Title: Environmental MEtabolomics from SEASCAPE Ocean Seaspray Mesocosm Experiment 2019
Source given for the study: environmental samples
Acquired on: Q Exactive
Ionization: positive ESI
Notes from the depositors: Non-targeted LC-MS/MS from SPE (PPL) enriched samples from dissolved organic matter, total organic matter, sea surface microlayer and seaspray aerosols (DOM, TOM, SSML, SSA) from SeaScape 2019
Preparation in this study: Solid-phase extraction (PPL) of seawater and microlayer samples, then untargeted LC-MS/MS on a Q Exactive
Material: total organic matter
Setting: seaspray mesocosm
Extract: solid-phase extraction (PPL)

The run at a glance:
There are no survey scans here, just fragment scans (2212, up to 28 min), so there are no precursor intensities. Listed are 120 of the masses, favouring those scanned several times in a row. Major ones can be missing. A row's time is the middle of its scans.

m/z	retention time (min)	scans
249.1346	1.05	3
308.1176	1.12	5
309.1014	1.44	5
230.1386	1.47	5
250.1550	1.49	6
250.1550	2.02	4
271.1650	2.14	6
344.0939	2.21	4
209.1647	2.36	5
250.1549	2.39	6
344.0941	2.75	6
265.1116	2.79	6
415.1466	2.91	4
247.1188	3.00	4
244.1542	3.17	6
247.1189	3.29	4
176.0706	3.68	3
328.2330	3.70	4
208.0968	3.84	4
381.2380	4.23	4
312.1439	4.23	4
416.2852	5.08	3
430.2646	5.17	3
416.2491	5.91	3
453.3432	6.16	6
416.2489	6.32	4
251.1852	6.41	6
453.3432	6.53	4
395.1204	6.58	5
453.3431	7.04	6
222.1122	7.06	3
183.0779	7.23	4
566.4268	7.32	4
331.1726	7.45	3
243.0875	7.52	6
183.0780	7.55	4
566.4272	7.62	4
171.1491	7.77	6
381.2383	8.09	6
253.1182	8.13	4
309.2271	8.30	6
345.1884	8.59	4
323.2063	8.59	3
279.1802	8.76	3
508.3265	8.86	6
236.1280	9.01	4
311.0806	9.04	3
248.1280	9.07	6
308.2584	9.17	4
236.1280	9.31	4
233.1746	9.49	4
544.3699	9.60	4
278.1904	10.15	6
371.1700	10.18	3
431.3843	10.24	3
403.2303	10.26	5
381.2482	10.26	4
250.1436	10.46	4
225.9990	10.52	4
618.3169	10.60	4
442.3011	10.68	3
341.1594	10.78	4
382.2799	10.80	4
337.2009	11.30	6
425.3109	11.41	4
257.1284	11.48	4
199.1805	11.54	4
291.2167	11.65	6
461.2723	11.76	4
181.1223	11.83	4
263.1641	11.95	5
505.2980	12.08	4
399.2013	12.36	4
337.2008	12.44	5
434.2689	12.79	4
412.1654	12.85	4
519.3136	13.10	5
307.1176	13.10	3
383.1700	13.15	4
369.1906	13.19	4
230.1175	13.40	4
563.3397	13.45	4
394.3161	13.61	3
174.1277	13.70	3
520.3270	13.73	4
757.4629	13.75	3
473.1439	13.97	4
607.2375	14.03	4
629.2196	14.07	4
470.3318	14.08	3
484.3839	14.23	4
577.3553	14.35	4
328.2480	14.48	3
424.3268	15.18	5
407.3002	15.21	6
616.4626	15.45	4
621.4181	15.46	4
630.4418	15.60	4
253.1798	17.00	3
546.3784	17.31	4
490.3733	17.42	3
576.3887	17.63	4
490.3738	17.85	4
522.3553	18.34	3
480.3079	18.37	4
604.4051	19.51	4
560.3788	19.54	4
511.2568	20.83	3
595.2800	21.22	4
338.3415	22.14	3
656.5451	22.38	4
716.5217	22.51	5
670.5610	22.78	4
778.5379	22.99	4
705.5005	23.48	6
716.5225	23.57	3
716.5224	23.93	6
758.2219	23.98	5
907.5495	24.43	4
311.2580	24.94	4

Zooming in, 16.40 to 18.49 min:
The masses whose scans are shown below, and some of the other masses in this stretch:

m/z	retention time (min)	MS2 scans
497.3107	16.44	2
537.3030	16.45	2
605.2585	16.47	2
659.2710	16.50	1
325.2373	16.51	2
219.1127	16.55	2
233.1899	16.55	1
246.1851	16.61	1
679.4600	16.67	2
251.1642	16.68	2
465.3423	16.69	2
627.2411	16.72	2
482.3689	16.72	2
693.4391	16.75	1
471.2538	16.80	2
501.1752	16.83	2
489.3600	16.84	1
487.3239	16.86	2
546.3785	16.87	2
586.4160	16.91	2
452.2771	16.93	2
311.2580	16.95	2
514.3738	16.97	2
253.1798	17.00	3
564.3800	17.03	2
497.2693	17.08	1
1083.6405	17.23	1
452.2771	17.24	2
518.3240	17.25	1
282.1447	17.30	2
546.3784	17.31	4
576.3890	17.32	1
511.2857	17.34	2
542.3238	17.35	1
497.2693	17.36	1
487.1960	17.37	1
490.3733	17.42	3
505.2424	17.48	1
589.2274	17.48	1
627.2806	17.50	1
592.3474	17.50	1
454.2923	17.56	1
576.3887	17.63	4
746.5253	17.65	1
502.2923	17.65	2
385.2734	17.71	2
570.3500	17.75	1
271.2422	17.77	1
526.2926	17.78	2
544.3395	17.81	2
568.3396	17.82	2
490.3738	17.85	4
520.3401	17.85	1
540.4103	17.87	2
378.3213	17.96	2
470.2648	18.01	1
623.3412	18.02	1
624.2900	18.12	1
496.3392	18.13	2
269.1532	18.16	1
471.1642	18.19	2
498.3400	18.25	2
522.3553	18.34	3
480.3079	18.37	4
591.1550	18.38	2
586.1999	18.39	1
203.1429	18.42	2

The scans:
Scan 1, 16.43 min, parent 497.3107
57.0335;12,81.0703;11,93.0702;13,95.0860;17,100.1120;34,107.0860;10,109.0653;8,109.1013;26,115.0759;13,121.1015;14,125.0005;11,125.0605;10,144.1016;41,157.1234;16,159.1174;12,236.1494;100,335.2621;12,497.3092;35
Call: Ion formula C27H45O8+; adduct and structure open. This scan alone may not settle the call.

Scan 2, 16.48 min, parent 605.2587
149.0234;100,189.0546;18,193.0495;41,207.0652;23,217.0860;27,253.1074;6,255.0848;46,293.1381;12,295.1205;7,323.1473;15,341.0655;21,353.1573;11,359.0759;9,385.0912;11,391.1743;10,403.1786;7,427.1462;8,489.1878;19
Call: C31H41O12+; most likely C31H40O12 as [M+H]+. No structure assigned.
Peak assignments:
- m/z 149.0234 C8H5O3+
- m/z 189.0546 C11H9O3+
- m/z 193.0495 C10H9O4+
- m/z 207.0652 C11H11O4+
- m/z 217.0860 C13H13O3+
- m/z 253.1074 C13H17O5+
- m/z 293.1381 C16H21O5+
- m/z 341.0655 C18H13O7+
- m/z 359.0759 C18H15O8+
- m/z 385.0912 C20H17O8+
- m/z 391.1743 C21H27O7+

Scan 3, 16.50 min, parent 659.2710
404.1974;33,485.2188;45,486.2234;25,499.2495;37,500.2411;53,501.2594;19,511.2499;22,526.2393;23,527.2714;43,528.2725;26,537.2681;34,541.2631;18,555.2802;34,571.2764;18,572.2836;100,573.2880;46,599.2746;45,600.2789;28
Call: Ion formula probably C35H39N4O9+. This scan alone may not settle the call.

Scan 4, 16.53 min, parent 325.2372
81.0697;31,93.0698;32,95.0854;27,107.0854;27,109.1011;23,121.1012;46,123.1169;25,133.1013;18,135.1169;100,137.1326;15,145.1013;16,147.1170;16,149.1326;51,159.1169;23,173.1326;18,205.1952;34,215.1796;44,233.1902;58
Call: Likely the lipid MG 16:3 (C19H32O4, [M+H]+).
Peak assignments:
- m/z 81.0697 C6H9+
- m/z 93.0698 C7H9+
- m/z 95.0854 C7H11+
- m/z 107.0854 C8H11+
- m/z 109.1011 C8H13+
- m/z 121.1012 C9H13+
- m/z 123.1169 C9H15+
- m/z 133.1013 C10H13+
- m/z 135.1169 C10H15+
- m/z 137.1326 C10H17+
- m/z 145.1013 C11H13+
- m/z 147.1170 C11H15+
- m/z 149.1326 C11H17+
- m/z 159.1169 C12H15+
- m/z 173.1326 C13H17+
- m/z 205.1952 C15H25+
- m/z 215.1796 C16H23+
- m/z 233.1902 C16H25O+ (loss of C3H8O3)

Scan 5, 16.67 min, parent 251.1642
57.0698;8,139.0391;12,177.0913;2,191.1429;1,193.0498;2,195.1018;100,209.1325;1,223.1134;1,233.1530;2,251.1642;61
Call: Tentatively 3,5-Di-Tert-Butyl-4-Hydroxybenzoic Acid, CC(C)(C)c1cc(C(=O)O)cc(C(C)(C)C)c1O (C15H22O3, [M+H]+). Class: Benzene and substituted derivatives.
Ranked candidates for C15H22O3 [M+H]+:
- 3,5-Di-Tert-Butyl-4-Hydroxybenzoic Acid, CC(C)(C)c1cc(C(=O)O)cc(C(C)(C)C)c1O 0.57
- something else 0.43
Peak assignments:
- m/z 57.0698 C4H9+
- m/z 139.0391 C7H7O3+
- m/z 195.1018 C11H15O3+ (loss of C4H8)
- m/z 251.1642 C15H23O3+ (precursor)

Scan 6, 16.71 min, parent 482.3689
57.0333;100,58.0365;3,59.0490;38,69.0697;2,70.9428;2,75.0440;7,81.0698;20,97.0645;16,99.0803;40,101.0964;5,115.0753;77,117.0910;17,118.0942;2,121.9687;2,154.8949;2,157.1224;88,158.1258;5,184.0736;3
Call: C24H52NO8+; most likely C24H48O8 as [M+NH4]+. No structure assigned. Class: Organooxygen compounds.
Ranked candidates for C24H48O8 [M+NH4]+:
- C=CCOCC(C)OCC(C)OCC(C)OCC(C)OCC(C)OCC(C)OCC(C)O (in silico) 0.22
- something else 0.78
Peak assignments:
- m/z 57.0333 C3H5O+
- m/z 59.0490 C3H7O+
- m/z 75.0440 C3H7O2+
- m/z 81.0698 C6H9+
- m/z 97.0645 C6H9O+
- m/z 99.0803 C6H11O+
- m/z 101.0964 C6H13O+
- m/z 115.0753 C6H11O2+
- m/z 117.0910 C6H13O2+
- m/z 157.1224 C9H17O2+

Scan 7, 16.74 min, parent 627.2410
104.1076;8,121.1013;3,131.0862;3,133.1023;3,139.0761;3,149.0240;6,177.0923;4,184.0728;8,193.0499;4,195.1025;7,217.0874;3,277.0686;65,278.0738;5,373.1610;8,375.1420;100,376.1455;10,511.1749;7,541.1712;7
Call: C31H40NaO12+; most likely C31H40O12 as [M+Na]+. No structure assigned.
Peak assignments:
- m/z 149.0240 C8H5O3+
- m/z 193.0499 C10H9O4+
- m/z 277.0686 C12H14NaO6+
- m/z 373.1610 C19H26NaO6+
- m/z 375.1420 C18H24NaO7+

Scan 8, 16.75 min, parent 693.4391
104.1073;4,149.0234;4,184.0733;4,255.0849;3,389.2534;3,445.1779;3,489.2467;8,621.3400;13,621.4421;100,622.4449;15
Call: Ion formula C33H66NaO13+; adduct and structure open. Another ion of the same compound would help confirm this.

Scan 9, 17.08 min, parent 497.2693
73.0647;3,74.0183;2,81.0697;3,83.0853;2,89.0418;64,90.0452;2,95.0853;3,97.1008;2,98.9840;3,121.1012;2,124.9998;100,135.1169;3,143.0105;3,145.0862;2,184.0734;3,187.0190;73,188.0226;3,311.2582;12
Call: Tentative formulas, best first: C28H42NaO4S+ 0.10.

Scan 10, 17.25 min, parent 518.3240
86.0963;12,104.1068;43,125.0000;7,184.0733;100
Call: C26H49NO7P+; most likely C26H48NO7P as [M+H]+. No structure assigned. Class: Glycerophospholipids.
Peak assignments:
- m/z 86.0963 C5H12N+
- m/z 104.1068 C5H14NO+
- m/z 125.0000 C2H6O4P+
- m/z 184.0733 C5H15NO4P+

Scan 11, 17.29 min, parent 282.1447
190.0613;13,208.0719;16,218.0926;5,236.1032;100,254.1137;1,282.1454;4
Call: Tentatively CCOC(=O)C(=CNc1cc(C)nn1C)C(=O)OCC (C13H19N3O4, [M+H]+).
Ranked candidates for C13H19N3O4 [M+H]+:
- CCOC(=O)C(=CNc1cc(C)nn1C)C(=O)OCC 0.52
- CCOC(=O)C(=CNc1ccnn1CC)C(=O)OCC 0.06
- CCOC(=O)Nc1cc(NC(=O)OCC)c(C)nc1C 0.05
- something else 0.37
Peak assignments:
- m/z 190.0613 C11H10O3+•
- m/z 208.0719 C9H10N3O3+ (loss of C4H10O)
- m/z 218.0926 C11H12N3O2+
- m/z 236.1032 C11H14N3O3+ (loss of C2H6O)
- m/z 282.1454 C13H20N3O4+ (precursor)

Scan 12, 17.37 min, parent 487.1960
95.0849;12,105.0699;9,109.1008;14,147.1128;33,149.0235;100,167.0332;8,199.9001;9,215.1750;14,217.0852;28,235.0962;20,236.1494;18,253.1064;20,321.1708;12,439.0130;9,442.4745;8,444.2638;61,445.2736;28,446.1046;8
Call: Ion formula probably C26H31O9+.
Ranked candidates for C26H30O9 [M+H]+:
- CC(C)=CCc1c(OC2OC(CO)C(O)C(O)C2O)ccc(C(=O)C=Cc2ccc(O)cc2)c1O 0.21
- something else 0.79
Peak assignments:
- m/z 95.0849 C7H11+
- m/z 105.0699 C8H9+
- m/z 109.1008 C8H13+
- m/z 149.0235 C8H5O3+
- m/z 167.0332 C8H7O4+
- m/z 217.0852 C13H13O3+
- m/z 235.0962 C13H15O4+
- m/z 253.1064 C13H17O5+

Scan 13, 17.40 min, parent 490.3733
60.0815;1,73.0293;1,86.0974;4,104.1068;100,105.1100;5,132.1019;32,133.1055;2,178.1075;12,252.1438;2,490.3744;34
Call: [M+H]+ of C26H51NO7; probably LDGCC 16:0, CCCCCCCCCCCCCCCC(=O)OCC(O)COC(OCC[N+](C)(C)C)C(=O)[O-] or a near isomer.
Peak assignments:
- m/z 104.1068 C5H14NO+
- m/z 132.1019 C6H14NO2+
- m/z 178.1075 C7H16NO4+
- m/z 490.3744 C26H52NO7+ (precursor)

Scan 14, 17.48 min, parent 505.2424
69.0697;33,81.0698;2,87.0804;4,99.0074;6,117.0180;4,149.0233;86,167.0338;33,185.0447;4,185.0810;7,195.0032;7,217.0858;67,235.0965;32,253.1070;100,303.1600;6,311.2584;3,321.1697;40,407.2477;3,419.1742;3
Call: Ion formula probably C27H37O9+.
Peak assignments:
- m/z 69.0697 C5H9+
- m/z 99.0074 C4H3O3+
- m/z 149.0233 C8H5O3+
- m/z 167.0338 C8H7O4+
- m/z 185.0810 C9H13O4+
- m/z 217.0858 C13H13O3+
- m/z 235.0965 C13H15O4+
- m/z 253.1070 C13H17O5+
- m/z 321.1697 C18H25O5+

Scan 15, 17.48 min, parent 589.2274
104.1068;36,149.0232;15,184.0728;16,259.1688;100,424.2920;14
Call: C30H37O12+; most likely C30H36O12 as [M+H]+. No structure assigned. This scan alone may not settle the call.
Peak assignments:
- m/z 149.0232 C8H5O3+
- m/z 259.1688 C17H23O2+

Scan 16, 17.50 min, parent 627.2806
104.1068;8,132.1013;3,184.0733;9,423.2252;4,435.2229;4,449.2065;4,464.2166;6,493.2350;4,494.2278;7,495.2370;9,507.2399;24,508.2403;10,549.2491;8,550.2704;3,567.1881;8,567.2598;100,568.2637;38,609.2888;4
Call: C35H39N4O7+; most likely C35H38N4O7 as [M+H]+. No structure assigned. Class: Tetrapyrroles and derivatives.
Ranked candidates for C35H38N4O7 [M+H]+:
- CCC1c2cc3[nH]c4c(c3C)C(=O)C(O)(C(=O)OC)c4c3nc(cc4[nH]c(cc(n2)C1C)c(C(C)=O)c4C)C(C)C3CCC(=O)O 0.42
- something else 0.58
Peak assignments:
- m/z 104.1068 C5H14NO+
- m/z 435.2229 C21H31N4O6+
- m/z 464.2166 C26H30N3O5+
- m/z 494.2278 C27H32N3O6+
- m/z 549.2491 C33H33N4O4+ (loss of C2H6O3)
- m/z 567.2598 C33H35N4O5+ (loss of C2H4O2)

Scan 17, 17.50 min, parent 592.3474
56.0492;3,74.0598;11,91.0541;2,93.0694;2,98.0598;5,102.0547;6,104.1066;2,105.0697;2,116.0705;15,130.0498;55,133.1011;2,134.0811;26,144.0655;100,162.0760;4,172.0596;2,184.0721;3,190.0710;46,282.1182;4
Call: Tentative formulas, best first: C32H50NO9+ 0.84. By mass alone: 144.0655 C6H10NO3+, 134.0811 C5H12NO3+, 130.0498 C5H8NO3+, 116.0705 C5H10NO2+, 102.0547 C4H8NO2+, 74.0598 C3H8NO+.

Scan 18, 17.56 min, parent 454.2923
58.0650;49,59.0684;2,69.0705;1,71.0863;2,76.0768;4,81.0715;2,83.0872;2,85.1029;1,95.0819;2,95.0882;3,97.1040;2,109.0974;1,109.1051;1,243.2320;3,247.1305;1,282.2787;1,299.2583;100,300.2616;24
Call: [M+H]+ of C21H44NO7P; a weak lead is CCC(C)CCCCCCCCCCC(=O)OCC(O)COP(=O)(O)OCCNC or something close to it. Class: Glycerophospholipids. This scan alone may not settle the call.
Peak assignments:
- m/z 58.0650 C3H8N+
- m/z 299.2583 C18H35O3+

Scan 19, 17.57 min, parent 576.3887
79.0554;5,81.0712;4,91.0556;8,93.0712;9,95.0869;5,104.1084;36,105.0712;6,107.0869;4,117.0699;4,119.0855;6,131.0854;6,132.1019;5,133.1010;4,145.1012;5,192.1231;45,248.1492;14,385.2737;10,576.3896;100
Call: Ion formula probably C33H54NO7+.
Peak assignments:
- m/z 117.0699 C9H9+
- m/z 119.0855 C9H11+
- m/z 131.0854 C10H11+
- m/z 132.1019 C6H14NO2+
- m/z 133.1010 C10H13+
- m/z 145.1012 C11H13+
- m/z 192.1231 C8H18NO4+
- m/z 248.1492 C11H22NO5+
- m/z 385.2737 C25H37O3+
- m/z 576.3896 C33H54NO7+ (precursor)

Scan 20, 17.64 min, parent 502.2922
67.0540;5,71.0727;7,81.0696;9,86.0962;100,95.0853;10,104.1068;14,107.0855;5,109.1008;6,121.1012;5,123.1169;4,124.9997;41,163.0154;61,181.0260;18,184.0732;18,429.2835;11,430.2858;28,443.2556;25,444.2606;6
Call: C25H45NO7P+; most likely C25H44NO7P as [M+H]+. No structure assigned. Class: Glycerophospholipids.
Ranked candidates for C25H44NO7P [M+H]+:
- C[N+](C)(C)CCOP(=O)([O-])OCC(O)COC(=O)CCCCCCCCCCc1ccccc1 (in silico) 0.08
- something else 0.92
Peak assignments:
- m/z 67.0540 C5H7+
- m/z 81.0696 C6H9+
- m/z 86.0962 C5H12N+
- m/z 95.0853 C7H11+
- m/z 104.1068 C5H14NO+
- m/z 107.0855 C8H11+
- m/z 109.1008 C8H13+
- m/z 121.1012 C9H13+
- m/z 123.1169 C9H15+
- m/z 124.9997 C2H6O4P+
- m/z 163.0154 C5H8O4P+
- m/z 181.0260 C5H10O5P+
- m/z 184.0732 C5H15NO4P+
- m/z 443.2556 C23H40O6P+ (loss of C2H5NO)

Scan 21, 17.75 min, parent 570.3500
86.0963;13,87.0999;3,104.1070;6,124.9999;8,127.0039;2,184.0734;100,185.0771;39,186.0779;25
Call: By mass alone: 104.1070 C5H14NO+, 86.0963 C5H12N+.

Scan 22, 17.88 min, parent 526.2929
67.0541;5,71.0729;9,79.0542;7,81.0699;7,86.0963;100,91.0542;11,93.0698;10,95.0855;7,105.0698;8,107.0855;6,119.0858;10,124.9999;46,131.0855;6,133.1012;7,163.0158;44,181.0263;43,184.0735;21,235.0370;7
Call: Tentatively the lipid LPE 22:6 (C27H44NO7P, [M+H]+).
Peak assignments:
- m/z 67.0541 C5H7+
- m/z 79.0542 C6H7+
- m/z 81.0699 C6H9+
- m/z 86.0963 C5H12N+
- m/z 91.0542 C7H7+
- m/z 93.0698 C7H9+
- m/z 95.0855 C7H11+
- m/z 105.0698 C8H9+
- m/z 107.0855 C8H11+
- m/z 119.0858 C9H11+
- m/z 124.9999 C2H6O4P+
- m/z 131.0855 C10H11+
- m/z 133.1012 C10H13+
- m/z 163.0158 C5H8O4P+
- m/z 181.0263 C5H10O5P+
- m/z 184.0735 C5H15NO4P+
- m/z 235.0370 C8H12O6P+

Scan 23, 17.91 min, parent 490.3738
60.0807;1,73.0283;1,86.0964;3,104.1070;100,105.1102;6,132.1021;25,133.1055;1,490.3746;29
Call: [M+H]+ of C26H51NO7; probably LDGCC 16:0, CCCCCCCCCCCCCCCC(=O)OCC(O)COC(OCC[N+](C)(C)C)C(=O)[O-] or a near isomer.
Peak assignments:
- m/z 104.1070 C5H14NO+
- m/z 132.1021 C6H14NO2+
- m/z 490.3746 C26H52NO7+ (precursor)

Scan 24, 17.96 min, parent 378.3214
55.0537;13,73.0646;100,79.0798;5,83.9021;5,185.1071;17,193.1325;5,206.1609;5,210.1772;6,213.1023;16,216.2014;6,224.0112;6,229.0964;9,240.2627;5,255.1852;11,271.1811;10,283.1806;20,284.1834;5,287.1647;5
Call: Ion formula probably C20H44NO5+. This scan alone may not settle the call.
Peak assignments:
- m/z 55.0537 C4H7+
- m/z 73.0646 C4H9O+

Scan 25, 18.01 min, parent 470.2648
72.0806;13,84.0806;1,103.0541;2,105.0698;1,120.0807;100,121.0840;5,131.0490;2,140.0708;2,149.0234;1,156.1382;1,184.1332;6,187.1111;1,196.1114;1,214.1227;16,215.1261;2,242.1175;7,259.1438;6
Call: Ion formula probably C26H36N3O5+.
Peak assignments:
- m/z 72.0806 C4H10N+
- m/z 120.0807 C8H10N+
- m/z 184.1332 C10H18NO2+
- m/z 214.1227 C14H16NO+
- m/z 242.1175 C15H16NO2+
- m/z 259.1438 C15H19N2O2+

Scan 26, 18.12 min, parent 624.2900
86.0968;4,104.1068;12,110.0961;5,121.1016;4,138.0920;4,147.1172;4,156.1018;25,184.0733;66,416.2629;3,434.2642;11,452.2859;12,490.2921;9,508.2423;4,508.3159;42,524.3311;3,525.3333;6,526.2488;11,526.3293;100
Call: By mass alone: 156.1018 C8H14NO2+, 104.1068 C5H14NO+.

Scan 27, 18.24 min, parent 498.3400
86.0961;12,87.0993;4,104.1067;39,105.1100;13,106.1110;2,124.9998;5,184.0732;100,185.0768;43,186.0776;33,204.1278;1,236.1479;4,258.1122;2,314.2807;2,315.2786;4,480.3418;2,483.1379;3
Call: By mass alone: 104.1067 C5H14NO+, 86.0961 C5H12N+. Often a marker: 104.1067 (choline); isomers are possible.

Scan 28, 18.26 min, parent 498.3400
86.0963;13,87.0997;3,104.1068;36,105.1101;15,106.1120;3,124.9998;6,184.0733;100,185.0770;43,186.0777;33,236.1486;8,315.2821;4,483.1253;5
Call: By mass alone: 104.1068 C5H14NO+, 86.0963 C5H12N+. Often a marker: 104.1068 (choline); isomers are possible.

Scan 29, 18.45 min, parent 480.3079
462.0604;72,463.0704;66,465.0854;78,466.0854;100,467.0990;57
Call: Ion formula C23H47NO7P+; adduct and structure open. This scan alone may not settle the call.

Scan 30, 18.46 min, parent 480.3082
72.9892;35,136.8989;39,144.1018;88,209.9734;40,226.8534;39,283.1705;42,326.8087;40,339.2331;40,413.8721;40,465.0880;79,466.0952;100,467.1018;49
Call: Ion formula C23H47NO7P+; adduct and structure open. This scan alone may not settle the call.

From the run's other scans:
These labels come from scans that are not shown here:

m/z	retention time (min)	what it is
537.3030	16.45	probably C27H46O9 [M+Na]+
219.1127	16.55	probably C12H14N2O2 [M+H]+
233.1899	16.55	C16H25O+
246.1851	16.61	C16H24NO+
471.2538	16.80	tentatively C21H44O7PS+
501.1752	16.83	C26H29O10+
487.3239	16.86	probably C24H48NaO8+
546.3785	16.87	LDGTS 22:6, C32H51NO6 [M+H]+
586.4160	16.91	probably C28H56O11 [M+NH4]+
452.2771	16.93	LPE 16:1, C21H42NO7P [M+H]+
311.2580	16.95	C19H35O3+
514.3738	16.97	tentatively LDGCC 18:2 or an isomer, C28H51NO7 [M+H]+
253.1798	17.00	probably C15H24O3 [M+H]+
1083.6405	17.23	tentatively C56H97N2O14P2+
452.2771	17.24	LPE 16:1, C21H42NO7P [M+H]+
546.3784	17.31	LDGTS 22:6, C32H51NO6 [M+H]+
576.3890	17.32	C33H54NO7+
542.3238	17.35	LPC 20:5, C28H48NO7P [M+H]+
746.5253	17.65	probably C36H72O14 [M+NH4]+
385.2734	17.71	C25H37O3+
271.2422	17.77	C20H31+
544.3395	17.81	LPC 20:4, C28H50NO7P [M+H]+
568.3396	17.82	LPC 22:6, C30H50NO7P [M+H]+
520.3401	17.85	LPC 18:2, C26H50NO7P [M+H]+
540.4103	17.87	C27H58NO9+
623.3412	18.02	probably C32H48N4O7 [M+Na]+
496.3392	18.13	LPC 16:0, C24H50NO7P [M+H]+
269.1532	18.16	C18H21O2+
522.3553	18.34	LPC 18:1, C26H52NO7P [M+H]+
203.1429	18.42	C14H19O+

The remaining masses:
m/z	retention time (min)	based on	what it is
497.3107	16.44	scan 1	probably C27H45O8+
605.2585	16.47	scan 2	probably C31H40O12 [M+H]+
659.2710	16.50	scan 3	tentatively C35H39N4O9+
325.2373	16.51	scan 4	likely MG 16:3, C19H32O4 [M+H]+
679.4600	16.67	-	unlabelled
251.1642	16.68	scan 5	tentatively 3,5-Di-Tert-Butyl-4-Hydroxybenzoic Acid, C15H22O3 [M+H]+, usually a lab contaminant
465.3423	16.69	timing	probably [M+H]+ of the molecule that gives 482.3689 (C24H48O8)
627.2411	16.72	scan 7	probably C31H40O12 [M+Na]+
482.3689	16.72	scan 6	probably C24H48O8 [M+NH4]+
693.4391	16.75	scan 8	probably C33H66NaO13+
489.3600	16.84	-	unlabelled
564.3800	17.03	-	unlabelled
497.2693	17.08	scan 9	unlabelled
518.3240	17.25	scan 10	probably C26H48NO7P [M+H]+
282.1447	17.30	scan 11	tentatively CCOC(=O)C(=CNc1cc(C)nn1C)C(=O)OCC, C13H19N3O4 [M+H]+
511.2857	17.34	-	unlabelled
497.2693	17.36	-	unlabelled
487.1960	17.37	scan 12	tentatively C26H31O9+
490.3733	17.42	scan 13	likely LDGCC 16:0 or an isomer, C26H51NO7 [M+H]+
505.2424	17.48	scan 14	tentatively C27H37O9+
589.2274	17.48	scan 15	probably C30H36O12 [M+H]+
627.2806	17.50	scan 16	probably C35H38N4O7 [M+H]+
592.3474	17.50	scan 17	unlabelled
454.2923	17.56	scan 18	tentatively CCC(C)CCCCCCCCCCC(=O)OCC(O)COP(=O)(O)OCCNC or an isomer, C21H44NO7P [M+H]+
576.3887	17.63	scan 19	tentatively C33H54NO7+
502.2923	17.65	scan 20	probably C25H44NO7P [M+H]+
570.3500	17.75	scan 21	unlabelled
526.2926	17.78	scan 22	tentatively LPE 22:6, C27H44NO7P [M+H]+
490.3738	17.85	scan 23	likely LDGCC 16:0 or an isomer, C26H51NO7 [M+H]+
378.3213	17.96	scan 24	tentatively C20H44NO5+
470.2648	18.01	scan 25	tentatively C26H36N3O5+
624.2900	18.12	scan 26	unlabelled
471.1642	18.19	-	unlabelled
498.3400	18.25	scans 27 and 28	unlabelled
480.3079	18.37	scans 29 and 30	probably C23H47NO7P+
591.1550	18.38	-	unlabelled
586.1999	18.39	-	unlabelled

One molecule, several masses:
- At 16.72 min, 2 masses probably come from one molecule, C24H48O8: 482.3689 [M+NH4]+ and 465.3423 [M+H]+.